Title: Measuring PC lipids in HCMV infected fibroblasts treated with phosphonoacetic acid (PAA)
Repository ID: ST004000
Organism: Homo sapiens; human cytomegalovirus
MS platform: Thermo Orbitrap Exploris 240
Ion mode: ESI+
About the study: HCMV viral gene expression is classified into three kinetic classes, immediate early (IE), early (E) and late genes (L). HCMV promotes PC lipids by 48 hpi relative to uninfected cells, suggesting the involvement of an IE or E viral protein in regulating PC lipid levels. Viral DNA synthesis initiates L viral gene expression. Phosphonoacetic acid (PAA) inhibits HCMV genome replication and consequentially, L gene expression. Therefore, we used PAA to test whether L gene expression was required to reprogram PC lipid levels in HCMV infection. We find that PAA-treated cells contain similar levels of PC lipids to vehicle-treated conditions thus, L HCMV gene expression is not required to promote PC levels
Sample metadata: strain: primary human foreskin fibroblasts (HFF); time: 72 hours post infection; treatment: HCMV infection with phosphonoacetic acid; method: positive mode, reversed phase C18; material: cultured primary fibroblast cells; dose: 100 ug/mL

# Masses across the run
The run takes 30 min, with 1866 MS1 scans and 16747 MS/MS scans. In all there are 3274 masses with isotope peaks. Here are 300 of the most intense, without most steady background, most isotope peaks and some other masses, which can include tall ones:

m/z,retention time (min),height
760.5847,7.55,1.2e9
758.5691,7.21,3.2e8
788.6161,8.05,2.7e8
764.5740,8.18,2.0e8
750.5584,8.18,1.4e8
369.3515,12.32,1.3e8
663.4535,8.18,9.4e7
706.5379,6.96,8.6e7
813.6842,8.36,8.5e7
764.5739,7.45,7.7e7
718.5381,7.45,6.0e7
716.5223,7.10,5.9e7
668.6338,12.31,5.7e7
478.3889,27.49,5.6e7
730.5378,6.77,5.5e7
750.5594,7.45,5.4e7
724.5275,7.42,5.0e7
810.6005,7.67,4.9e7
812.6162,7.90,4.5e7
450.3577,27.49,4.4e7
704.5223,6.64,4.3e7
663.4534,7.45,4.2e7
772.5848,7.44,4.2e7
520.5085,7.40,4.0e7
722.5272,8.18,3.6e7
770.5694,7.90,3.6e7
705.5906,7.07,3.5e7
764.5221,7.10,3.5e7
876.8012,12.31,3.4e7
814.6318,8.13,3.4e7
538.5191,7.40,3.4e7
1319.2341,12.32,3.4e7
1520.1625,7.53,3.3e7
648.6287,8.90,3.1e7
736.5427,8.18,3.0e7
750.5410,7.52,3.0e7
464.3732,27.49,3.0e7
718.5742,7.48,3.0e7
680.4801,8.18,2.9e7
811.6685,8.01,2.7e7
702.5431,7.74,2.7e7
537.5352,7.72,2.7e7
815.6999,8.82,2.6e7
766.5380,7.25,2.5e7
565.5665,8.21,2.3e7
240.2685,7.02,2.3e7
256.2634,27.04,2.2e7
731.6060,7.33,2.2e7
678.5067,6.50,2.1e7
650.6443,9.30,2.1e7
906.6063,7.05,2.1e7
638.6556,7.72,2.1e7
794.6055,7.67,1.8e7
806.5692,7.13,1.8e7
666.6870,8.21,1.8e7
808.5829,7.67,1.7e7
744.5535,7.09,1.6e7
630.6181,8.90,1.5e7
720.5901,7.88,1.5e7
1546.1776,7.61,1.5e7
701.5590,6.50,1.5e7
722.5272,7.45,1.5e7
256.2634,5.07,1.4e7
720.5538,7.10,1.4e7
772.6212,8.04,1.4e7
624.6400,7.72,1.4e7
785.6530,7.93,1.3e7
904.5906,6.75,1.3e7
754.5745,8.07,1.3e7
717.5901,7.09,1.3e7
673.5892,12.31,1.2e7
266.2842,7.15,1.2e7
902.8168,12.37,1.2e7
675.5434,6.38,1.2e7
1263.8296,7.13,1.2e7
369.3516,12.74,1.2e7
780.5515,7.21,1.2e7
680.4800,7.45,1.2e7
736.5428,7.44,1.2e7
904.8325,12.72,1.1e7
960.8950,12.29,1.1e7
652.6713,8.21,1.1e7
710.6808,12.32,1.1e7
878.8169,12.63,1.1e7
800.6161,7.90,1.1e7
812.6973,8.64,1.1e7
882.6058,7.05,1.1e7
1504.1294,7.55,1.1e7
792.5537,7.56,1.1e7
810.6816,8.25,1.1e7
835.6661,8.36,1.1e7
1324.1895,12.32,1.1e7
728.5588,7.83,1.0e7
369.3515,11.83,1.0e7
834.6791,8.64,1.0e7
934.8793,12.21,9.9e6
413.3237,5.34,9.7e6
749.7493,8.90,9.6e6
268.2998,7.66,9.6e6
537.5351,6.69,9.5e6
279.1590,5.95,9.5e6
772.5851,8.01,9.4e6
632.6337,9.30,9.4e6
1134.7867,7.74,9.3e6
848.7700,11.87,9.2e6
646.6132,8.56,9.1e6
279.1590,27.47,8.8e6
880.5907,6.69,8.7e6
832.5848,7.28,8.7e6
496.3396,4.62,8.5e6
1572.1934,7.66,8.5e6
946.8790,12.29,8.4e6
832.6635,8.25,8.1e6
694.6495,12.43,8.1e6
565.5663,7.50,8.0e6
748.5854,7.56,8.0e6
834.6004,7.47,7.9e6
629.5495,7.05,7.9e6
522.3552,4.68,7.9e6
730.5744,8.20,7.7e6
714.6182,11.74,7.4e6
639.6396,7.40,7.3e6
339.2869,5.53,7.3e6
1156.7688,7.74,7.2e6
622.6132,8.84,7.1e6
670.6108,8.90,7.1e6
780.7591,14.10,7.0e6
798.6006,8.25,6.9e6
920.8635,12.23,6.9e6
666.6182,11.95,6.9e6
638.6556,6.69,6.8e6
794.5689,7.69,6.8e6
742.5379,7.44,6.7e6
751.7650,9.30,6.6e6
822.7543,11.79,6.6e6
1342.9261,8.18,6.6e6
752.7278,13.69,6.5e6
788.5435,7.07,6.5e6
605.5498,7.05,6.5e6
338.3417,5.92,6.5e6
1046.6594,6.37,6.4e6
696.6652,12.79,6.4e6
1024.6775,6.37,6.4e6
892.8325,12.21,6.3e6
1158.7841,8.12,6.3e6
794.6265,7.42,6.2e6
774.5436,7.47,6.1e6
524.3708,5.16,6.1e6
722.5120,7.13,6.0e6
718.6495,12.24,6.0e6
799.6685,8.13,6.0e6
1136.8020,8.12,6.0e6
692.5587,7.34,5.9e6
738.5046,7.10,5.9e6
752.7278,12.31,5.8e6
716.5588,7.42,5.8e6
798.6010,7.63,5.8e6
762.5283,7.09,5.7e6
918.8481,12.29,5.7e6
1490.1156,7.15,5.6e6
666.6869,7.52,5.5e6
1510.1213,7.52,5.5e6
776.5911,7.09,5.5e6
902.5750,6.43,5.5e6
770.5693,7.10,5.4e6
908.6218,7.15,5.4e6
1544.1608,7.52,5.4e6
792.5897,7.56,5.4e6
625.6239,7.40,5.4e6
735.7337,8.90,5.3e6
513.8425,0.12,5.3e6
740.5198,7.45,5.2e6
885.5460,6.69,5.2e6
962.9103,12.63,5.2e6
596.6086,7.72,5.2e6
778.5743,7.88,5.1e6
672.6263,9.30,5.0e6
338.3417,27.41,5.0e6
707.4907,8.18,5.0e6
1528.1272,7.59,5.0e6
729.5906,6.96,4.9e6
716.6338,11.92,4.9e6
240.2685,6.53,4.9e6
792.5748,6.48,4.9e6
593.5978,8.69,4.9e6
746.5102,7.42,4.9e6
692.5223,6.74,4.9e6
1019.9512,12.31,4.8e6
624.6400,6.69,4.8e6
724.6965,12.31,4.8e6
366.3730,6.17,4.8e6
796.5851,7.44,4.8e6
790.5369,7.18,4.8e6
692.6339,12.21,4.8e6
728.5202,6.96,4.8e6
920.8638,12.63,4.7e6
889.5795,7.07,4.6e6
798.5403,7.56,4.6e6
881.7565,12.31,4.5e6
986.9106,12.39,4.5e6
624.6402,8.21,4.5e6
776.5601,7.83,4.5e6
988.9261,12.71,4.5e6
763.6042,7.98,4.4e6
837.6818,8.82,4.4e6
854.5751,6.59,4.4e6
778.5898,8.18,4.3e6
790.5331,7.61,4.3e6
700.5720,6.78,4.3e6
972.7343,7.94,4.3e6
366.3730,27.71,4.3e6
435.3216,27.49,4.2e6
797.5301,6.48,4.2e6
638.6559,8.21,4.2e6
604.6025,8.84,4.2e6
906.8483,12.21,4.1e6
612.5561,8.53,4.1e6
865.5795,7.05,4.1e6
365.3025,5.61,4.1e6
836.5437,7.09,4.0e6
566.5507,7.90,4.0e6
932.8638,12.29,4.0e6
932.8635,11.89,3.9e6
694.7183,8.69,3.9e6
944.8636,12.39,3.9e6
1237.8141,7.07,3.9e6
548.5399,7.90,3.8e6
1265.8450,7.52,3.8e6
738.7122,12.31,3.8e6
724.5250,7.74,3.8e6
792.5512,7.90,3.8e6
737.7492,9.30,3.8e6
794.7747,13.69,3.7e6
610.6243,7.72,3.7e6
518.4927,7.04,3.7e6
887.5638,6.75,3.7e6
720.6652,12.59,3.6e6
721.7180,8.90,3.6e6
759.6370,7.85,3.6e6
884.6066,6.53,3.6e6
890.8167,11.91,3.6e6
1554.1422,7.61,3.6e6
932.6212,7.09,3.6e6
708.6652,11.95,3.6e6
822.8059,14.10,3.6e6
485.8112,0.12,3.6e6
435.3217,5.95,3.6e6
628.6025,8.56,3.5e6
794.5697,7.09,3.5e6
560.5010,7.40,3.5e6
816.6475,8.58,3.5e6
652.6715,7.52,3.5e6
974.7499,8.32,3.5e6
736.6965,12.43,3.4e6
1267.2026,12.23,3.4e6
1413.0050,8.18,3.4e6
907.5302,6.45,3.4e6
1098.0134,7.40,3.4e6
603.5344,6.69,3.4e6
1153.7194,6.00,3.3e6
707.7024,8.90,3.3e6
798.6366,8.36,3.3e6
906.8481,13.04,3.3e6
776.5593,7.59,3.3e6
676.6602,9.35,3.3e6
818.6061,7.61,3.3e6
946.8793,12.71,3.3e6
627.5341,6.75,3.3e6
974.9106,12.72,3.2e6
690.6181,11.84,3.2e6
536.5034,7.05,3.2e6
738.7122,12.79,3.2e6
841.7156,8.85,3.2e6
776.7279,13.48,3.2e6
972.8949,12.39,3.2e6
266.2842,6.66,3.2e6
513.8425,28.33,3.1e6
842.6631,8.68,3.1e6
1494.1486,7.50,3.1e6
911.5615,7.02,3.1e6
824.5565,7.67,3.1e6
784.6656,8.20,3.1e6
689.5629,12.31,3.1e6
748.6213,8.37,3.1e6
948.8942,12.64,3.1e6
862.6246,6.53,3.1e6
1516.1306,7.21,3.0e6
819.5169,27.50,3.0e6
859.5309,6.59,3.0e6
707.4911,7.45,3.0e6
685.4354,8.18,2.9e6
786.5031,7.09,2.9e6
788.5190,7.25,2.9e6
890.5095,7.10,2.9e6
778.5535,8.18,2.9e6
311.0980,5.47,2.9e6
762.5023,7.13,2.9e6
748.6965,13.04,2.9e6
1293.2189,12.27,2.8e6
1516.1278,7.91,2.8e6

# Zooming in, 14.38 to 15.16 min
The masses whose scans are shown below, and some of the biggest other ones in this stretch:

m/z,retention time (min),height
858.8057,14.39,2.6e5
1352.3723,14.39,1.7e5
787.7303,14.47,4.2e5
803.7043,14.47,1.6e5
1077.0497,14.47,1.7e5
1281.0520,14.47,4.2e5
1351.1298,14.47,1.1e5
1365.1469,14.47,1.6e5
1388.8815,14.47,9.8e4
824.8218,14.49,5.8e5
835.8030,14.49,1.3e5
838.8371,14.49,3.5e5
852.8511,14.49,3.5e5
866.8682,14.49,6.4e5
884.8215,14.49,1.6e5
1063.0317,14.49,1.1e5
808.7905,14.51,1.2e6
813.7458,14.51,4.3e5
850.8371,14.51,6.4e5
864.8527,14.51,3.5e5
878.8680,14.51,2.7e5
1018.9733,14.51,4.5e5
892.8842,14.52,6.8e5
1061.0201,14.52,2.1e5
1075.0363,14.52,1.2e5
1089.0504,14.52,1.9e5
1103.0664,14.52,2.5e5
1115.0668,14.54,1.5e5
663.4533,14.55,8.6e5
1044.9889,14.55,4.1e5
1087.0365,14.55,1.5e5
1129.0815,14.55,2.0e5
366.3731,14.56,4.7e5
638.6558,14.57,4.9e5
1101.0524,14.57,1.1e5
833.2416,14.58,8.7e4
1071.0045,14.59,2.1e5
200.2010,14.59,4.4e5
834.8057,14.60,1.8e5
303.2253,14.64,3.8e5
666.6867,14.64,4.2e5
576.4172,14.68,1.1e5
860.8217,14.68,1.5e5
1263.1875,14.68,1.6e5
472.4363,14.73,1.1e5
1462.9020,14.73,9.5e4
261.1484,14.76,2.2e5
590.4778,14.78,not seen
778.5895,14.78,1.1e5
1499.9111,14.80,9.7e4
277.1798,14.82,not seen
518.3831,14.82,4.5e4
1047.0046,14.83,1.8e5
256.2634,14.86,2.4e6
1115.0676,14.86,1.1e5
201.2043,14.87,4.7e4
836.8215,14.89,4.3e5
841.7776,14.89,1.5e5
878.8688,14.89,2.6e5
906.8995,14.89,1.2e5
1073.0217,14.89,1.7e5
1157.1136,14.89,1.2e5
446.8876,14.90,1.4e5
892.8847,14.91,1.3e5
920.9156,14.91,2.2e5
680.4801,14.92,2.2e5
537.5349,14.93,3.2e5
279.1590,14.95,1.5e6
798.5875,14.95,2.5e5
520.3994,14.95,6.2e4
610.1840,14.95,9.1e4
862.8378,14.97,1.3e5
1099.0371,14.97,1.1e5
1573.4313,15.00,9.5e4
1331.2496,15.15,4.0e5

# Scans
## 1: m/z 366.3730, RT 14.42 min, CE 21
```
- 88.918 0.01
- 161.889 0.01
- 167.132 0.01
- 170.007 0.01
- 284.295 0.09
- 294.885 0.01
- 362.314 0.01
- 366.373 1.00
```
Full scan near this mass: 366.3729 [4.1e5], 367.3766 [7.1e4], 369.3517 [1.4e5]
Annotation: Ion formula probably C24H48NO+.
Chance of each structure for C24H47NO [M+H]+: N-cyclohexyloctadecanamide, CCCCCCCCCCCCCCCCCC(=O)NC1CCCCC1 (11%) | none of these (89%)
Peak formulas, by exact mass: 366.373 precursor | 284.295 C18H38NO+

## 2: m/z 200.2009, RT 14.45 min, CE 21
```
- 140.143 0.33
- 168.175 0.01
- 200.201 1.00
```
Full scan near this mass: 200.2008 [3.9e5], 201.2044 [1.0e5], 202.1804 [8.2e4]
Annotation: Likely formula C12H25NO ([M+H]+, ion C12H26NO+).
Peak formulas, by exact mass: 200.201 precursor | 140.143 C9H18N+

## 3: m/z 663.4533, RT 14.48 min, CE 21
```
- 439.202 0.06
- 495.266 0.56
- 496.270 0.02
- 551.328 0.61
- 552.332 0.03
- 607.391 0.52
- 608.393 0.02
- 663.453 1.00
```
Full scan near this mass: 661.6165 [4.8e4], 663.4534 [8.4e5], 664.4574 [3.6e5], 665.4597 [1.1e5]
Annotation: Likely Tris(2,4-di-tert-butylphenyl)phosphate, CC(C)(C)c1ccc(OP(=O)(Oc2ccc(C(C)(C)C)cc2C(C)(C)C)Oc2ccc(C(C)(C)C)cc2C(C)(C)C)c(C(C)(C)C)c1 (C42H63O4P, [M+H]+). Class: Organic phosphoric acids and derivatives.
Chance of each structure for C42H63O4P [M+H]+: Tris(2,4-di-tert-butylphenyl)phosphate, CC(C)(C)c1ccc(OP(=O)(Oc2ccc(C(C)(C)C)cc2C(C)(C)C)Oc2ccc(C(C)(C)C)cc2C(C)(C)C)c(C(C)(C)C)c1 (81%) | none of these (19%)
Peak formulas, by exact mass: 663.453 precursor | 607.391 C38H56O4P+ | 551.328 C34H48O4P+ | 495.266 C30H40O4P+ | 439.202 C26H32O4P+

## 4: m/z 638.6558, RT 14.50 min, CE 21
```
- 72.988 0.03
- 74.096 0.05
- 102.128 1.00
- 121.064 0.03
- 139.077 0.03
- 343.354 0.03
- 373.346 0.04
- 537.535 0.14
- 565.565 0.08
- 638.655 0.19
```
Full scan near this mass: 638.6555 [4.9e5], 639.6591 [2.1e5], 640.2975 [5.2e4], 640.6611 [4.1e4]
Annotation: Formula candidates: C40H84N3O2+ 0.39. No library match.

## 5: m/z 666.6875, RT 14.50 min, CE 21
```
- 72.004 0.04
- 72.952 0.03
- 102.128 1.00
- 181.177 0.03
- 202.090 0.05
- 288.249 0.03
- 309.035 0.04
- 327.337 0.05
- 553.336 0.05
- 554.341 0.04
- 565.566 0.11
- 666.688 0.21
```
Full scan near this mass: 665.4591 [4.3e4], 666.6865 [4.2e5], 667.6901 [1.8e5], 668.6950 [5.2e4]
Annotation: Formula candidates: C42H88N3O2+ 0.46. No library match.

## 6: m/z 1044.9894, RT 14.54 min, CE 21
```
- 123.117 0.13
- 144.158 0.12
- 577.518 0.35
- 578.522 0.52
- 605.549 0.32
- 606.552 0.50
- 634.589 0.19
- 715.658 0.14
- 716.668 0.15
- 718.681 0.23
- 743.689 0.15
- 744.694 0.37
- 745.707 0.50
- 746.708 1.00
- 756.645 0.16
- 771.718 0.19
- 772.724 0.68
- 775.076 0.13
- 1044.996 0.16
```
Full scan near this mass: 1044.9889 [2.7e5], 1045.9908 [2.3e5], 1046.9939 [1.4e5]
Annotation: Ion formula probably C67H130NO6+.

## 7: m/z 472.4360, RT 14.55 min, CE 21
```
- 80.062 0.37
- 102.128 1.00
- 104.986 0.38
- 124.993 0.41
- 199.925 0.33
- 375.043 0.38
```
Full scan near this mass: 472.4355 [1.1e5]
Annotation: Ion formula probably C28H58NO4+. Some main peaks are unassigned, so the spectrum may be mixed.

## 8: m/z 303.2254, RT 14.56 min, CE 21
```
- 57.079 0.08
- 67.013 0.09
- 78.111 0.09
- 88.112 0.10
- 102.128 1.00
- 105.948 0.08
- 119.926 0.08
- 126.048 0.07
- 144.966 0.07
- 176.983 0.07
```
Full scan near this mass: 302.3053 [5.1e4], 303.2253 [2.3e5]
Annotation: Formula: undetermined. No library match.

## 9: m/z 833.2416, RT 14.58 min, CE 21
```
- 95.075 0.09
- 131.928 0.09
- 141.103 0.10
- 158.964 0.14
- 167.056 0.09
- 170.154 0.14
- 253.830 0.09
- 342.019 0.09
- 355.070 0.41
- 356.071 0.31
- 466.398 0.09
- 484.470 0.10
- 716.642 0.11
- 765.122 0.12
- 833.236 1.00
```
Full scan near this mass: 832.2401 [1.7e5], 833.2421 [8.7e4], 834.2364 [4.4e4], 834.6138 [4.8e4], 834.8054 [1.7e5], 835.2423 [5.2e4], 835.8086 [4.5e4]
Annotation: Formula: undetermined. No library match.

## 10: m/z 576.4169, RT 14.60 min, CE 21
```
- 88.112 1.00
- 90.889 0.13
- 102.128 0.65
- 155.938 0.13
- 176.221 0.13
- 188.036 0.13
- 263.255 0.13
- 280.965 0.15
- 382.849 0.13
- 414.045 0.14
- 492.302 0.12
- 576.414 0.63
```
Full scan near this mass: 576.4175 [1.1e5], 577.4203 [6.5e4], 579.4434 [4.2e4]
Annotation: Formula: undetermined. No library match.

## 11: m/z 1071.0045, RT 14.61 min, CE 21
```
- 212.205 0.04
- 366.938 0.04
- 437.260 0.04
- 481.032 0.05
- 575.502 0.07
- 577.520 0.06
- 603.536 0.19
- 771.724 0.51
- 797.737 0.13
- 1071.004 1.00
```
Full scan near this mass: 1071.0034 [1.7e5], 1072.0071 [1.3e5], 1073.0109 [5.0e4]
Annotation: Ion formula probably C69H132NO6+.
Peak formulas, by exact mass: 1071.004 precursor | 797.737 C53H97O4+ | 771.724 C51H95O4+ | 603.536 C39H71O4+

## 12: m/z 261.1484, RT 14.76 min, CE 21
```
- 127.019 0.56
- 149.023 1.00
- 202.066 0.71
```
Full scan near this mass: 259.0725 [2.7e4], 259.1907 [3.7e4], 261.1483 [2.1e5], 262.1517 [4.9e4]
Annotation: Ion formula C16H21O3+; adduct and structure open. Class: Benzene and substituted derivatives.
Peak formulas, by exact mass: 149.023 C8H5O3+

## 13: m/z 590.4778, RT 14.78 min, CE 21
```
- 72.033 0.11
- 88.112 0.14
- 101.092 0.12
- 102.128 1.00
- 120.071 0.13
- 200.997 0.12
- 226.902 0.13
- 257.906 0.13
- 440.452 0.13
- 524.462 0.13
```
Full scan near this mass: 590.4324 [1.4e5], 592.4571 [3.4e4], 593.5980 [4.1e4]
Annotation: Formula candidates: C36H64NO5+ 0.10. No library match.

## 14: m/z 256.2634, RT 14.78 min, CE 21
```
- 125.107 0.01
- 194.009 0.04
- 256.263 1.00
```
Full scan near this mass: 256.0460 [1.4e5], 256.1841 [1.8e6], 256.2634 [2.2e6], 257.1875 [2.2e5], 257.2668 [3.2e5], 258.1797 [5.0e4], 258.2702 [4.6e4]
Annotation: Ion formula C16H34NO+; adduct and structure open. May be an in-source fragment.

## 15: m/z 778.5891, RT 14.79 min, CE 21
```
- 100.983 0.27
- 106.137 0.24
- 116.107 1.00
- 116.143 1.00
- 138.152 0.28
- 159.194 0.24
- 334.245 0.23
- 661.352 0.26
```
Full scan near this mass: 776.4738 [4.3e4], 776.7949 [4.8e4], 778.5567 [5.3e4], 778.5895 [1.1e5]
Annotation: Formula: undetermined. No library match.

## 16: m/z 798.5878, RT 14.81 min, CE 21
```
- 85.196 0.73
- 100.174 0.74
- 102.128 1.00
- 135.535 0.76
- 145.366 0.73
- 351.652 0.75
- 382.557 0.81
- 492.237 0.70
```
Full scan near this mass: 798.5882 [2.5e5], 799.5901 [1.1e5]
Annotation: Ion formula probably C48H80NO8+. Another ion of the same compound would help confirm this. Some main peaks are unassigned, so the spectrum may be mixed.

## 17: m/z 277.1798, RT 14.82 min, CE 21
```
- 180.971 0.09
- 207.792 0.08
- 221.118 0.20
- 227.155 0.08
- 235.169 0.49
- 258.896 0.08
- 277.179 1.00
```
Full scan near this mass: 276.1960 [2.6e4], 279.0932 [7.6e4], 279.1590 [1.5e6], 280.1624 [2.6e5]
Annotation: Ion formula C17H25O3+; adduct and structure open.
Peak formulas, by exact mass: 277.179 precursor | 235.169 C15H23O2+ | 221.118 C13H17O3+

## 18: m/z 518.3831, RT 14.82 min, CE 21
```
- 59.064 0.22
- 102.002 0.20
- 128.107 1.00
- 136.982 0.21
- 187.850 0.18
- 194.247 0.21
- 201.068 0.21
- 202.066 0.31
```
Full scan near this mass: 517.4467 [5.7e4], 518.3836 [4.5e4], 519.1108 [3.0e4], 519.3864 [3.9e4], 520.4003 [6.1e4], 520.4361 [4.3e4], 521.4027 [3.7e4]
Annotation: Formula: undetermined. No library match.

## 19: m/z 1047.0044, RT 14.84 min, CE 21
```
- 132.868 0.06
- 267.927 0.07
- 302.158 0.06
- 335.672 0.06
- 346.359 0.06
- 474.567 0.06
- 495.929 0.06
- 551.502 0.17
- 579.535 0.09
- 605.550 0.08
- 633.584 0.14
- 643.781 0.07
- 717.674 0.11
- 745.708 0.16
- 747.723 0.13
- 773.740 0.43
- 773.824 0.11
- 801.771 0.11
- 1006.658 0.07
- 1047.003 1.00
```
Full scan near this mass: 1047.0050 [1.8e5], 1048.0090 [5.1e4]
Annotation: Ion formula probably C67H132NO6+.

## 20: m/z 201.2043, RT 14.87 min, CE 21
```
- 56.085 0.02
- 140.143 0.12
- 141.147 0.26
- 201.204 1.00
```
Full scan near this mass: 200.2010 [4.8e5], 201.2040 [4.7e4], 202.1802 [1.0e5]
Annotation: Ion formula C12H26NO+; adduct and structure open. What was isolated is the M+1 isotope of that ion.

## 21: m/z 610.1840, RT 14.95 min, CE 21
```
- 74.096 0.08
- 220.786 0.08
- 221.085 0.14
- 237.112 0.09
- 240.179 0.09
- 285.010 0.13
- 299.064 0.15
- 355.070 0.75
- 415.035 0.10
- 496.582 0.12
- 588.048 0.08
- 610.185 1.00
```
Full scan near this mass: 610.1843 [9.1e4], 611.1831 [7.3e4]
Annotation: Likely siloxane background ion. This scan alone may not settle the call.

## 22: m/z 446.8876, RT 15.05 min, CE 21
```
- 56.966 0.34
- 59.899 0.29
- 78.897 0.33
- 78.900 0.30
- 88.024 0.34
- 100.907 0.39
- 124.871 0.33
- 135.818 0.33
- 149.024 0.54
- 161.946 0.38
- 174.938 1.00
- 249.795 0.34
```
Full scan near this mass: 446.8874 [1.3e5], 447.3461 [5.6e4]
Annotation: Likely inorganic or metal-containing ion.

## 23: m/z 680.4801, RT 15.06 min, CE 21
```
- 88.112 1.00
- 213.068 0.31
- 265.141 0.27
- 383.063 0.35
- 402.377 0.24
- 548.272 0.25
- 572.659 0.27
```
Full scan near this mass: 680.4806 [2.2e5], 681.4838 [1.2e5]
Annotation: Ion formula C42H67NO4P+; adduct and structure open. Another ion of the same compound would help confirm this.

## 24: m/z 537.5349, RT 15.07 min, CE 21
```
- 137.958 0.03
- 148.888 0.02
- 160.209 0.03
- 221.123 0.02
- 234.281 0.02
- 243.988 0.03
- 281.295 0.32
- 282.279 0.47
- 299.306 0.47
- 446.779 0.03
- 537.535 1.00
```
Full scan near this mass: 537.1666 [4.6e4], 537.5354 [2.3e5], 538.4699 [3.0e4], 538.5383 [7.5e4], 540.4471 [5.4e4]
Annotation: Likely N-[2-(hexadecanoylamino)ethyl]hexadecanamide, CCCCCCCCCCCCCCCC(=O)NCCNC(=O)CCCCCCCCCCCCCCC or a close isomer (C34H68N2O2, [M+H]+). Class: Fatty Acyls.
Peak formulas, by exact mass: 537.535 precursor | 299.306 C18H39N2O+ | 282.279 C18H36NO+ | 281.295 C18H37N2+

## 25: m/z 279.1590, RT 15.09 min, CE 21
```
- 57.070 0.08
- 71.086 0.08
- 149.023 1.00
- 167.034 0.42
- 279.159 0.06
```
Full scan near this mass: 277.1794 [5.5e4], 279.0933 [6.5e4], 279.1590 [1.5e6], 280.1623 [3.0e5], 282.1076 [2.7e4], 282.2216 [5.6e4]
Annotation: Tentatively MEHP, CCCCC(CC)COC(=O)c1ccccc1C(=O)O (C16H22O4, [M+H]+). Class: Benzene and substituted derivatives.
Chance of each structure for C16H22O4 [M+H]+: MEHP, CCCCC(CC)COC(=O)c1ccccc1C(=O)O (67%) | Octyl hydrogen phthalate, CCCCCCCCOC(=O)c1ccccc1C(=O)O (4%) | none of these (29%)
Peak formulas, by exact mass: 279.159 precursor | 167.034 C8H7O4+ | 149.023 C8H5O3+ | 71.086 C5H11+ | 57.070 C4H9+

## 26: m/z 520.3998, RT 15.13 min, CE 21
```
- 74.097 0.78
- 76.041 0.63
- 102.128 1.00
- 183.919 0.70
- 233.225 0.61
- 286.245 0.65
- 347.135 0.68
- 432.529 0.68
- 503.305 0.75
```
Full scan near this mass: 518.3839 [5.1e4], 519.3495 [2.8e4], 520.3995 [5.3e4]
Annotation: Ion formula probably C31H54NO5+. Some main peaks are unassigned, so the spectrum may be mixed.

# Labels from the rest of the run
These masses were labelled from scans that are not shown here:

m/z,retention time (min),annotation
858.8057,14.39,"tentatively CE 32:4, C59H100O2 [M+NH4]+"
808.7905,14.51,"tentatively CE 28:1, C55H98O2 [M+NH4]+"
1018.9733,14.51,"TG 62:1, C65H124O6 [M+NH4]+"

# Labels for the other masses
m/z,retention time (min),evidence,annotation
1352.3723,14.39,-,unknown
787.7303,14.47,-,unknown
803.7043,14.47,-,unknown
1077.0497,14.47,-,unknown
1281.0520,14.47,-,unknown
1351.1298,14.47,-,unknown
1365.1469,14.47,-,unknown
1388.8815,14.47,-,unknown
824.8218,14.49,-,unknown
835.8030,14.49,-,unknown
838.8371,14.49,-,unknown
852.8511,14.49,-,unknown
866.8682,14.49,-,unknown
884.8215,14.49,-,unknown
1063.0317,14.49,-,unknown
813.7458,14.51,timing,probably [M+Na]+ of the molecule that gives 808.7905 (tentatively CE 28:1)
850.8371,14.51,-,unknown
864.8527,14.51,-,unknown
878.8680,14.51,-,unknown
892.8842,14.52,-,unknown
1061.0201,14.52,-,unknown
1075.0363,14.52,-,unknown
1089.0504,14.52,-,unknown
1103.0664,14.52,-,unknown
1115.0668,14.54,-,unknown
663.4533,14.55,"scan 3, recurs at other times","likely Tris(2,4-di-tert-butylphenyl)phosphate, C42H63O4P [M+H]+, usually a lab contaminant (perhaps background, or a peak's tail)"
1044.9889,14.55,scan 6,tentatively C67H130NO6+
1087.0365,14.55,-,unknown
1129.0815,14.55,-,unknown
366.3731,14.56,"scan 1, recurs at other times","tentatively C24H48NO+ (perhaps background, or a peak's tail)"
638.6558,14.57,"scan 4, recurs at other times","unknown (perhaps background, or a peak's tail)"
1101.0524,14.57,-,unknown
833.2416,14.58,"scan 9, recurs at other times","unknown (perhaps background, or a peak's tail)"
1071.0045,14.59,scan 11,tentatively C69H132NO6+
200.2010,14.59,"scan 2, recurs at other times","probably C12H25NO [M+H]+ (perhaps background, or a peak's tail)"
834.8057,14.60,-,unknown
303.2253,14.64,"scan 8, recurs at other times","unknown (perhaps background, or a peak's tail)"
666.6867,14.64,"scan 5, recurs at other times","unknown (perhaps background, or a peak's tail)"
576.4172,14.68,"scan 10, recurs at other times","unknown (perhaps background, or a peak's tail)"
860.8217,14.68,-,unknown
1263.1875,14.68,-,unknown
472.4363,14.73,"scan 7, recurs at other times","tentatively C28H58NO4+ (the spectrum may be mixed) (perhaps background, or a peak's tail)"
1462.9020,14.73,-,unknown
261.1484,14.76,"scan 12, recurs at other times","C16H21O3+ (perhaps background, or a peak's tail)"
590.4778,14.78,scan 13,unknown
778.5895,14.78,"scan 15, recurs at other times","unknown (perhaps background, or a peak's tail)"
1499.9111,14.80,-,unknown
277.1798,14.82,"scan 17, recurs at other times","C17H25O3+ (not in the survey scan, so doubtful) (perhaps background, or a peak's tail)"
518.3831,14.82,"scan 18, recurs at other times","unknown (perhaps background, or a peak's tail)"
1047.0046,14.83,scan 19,tentatively C67H132NO6+
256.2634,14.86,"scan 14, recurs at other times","probably C16H34NO+ (perhaps background, or a peak's tail)"
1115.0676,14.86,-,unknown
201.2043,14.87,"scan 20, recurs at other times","perhaps an isotope peak of C12H26NO+ (perhaps background, or a peak's tail)"
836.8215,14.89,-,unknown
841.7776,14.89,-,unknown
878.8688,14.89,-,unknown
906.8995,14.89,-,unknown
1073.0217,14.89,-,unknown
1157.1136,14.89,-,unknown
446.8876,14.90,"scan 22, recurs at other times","probably an inorganic or metal-containing ion (perhaps background, or a peak's tail)"
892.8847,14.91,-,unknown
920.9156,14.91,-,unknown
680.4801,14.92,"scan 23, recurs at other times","probably C42H67NO4P+ (perhaps background, or a peak's tail)"
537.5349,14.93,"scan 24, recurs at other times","likely N-[2-(hexadecanoylamino)ethyl]hexadecanamide or an isomer, C34H68N2O2 [M+H]+, usually a lab contaminant (perhaps background, or a peak's tail)"
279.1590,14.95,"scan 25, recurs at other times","tentatively MEHP, C16H22O4 [M+H]+, usually a lab contaminant (perhaps background, or a peak's tail)"
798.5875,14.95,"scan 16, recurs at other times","tentatively C48H80NO8+ (the spectrum may be mixed) (perhaps background, or a peak's tail)"
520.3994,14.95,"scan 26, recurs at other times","tentatively C31H54NO5+ (the spectrum may be mixed) (perhaps background, or a peak's tail)"
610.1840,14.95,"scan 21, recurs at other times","probably a siloxane background ion (perhaps background, or a peak's tail)"
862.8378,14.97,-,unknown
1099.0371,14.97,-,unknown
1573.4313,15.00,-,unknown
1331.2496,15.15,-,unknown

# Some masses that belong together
- At 14.51 min, 2 masses probably come from one molecule, tentatively CE 28:1 (C55H98O2): 808.7905 [M+NH4]+ and 813.7458 [M+Na]+.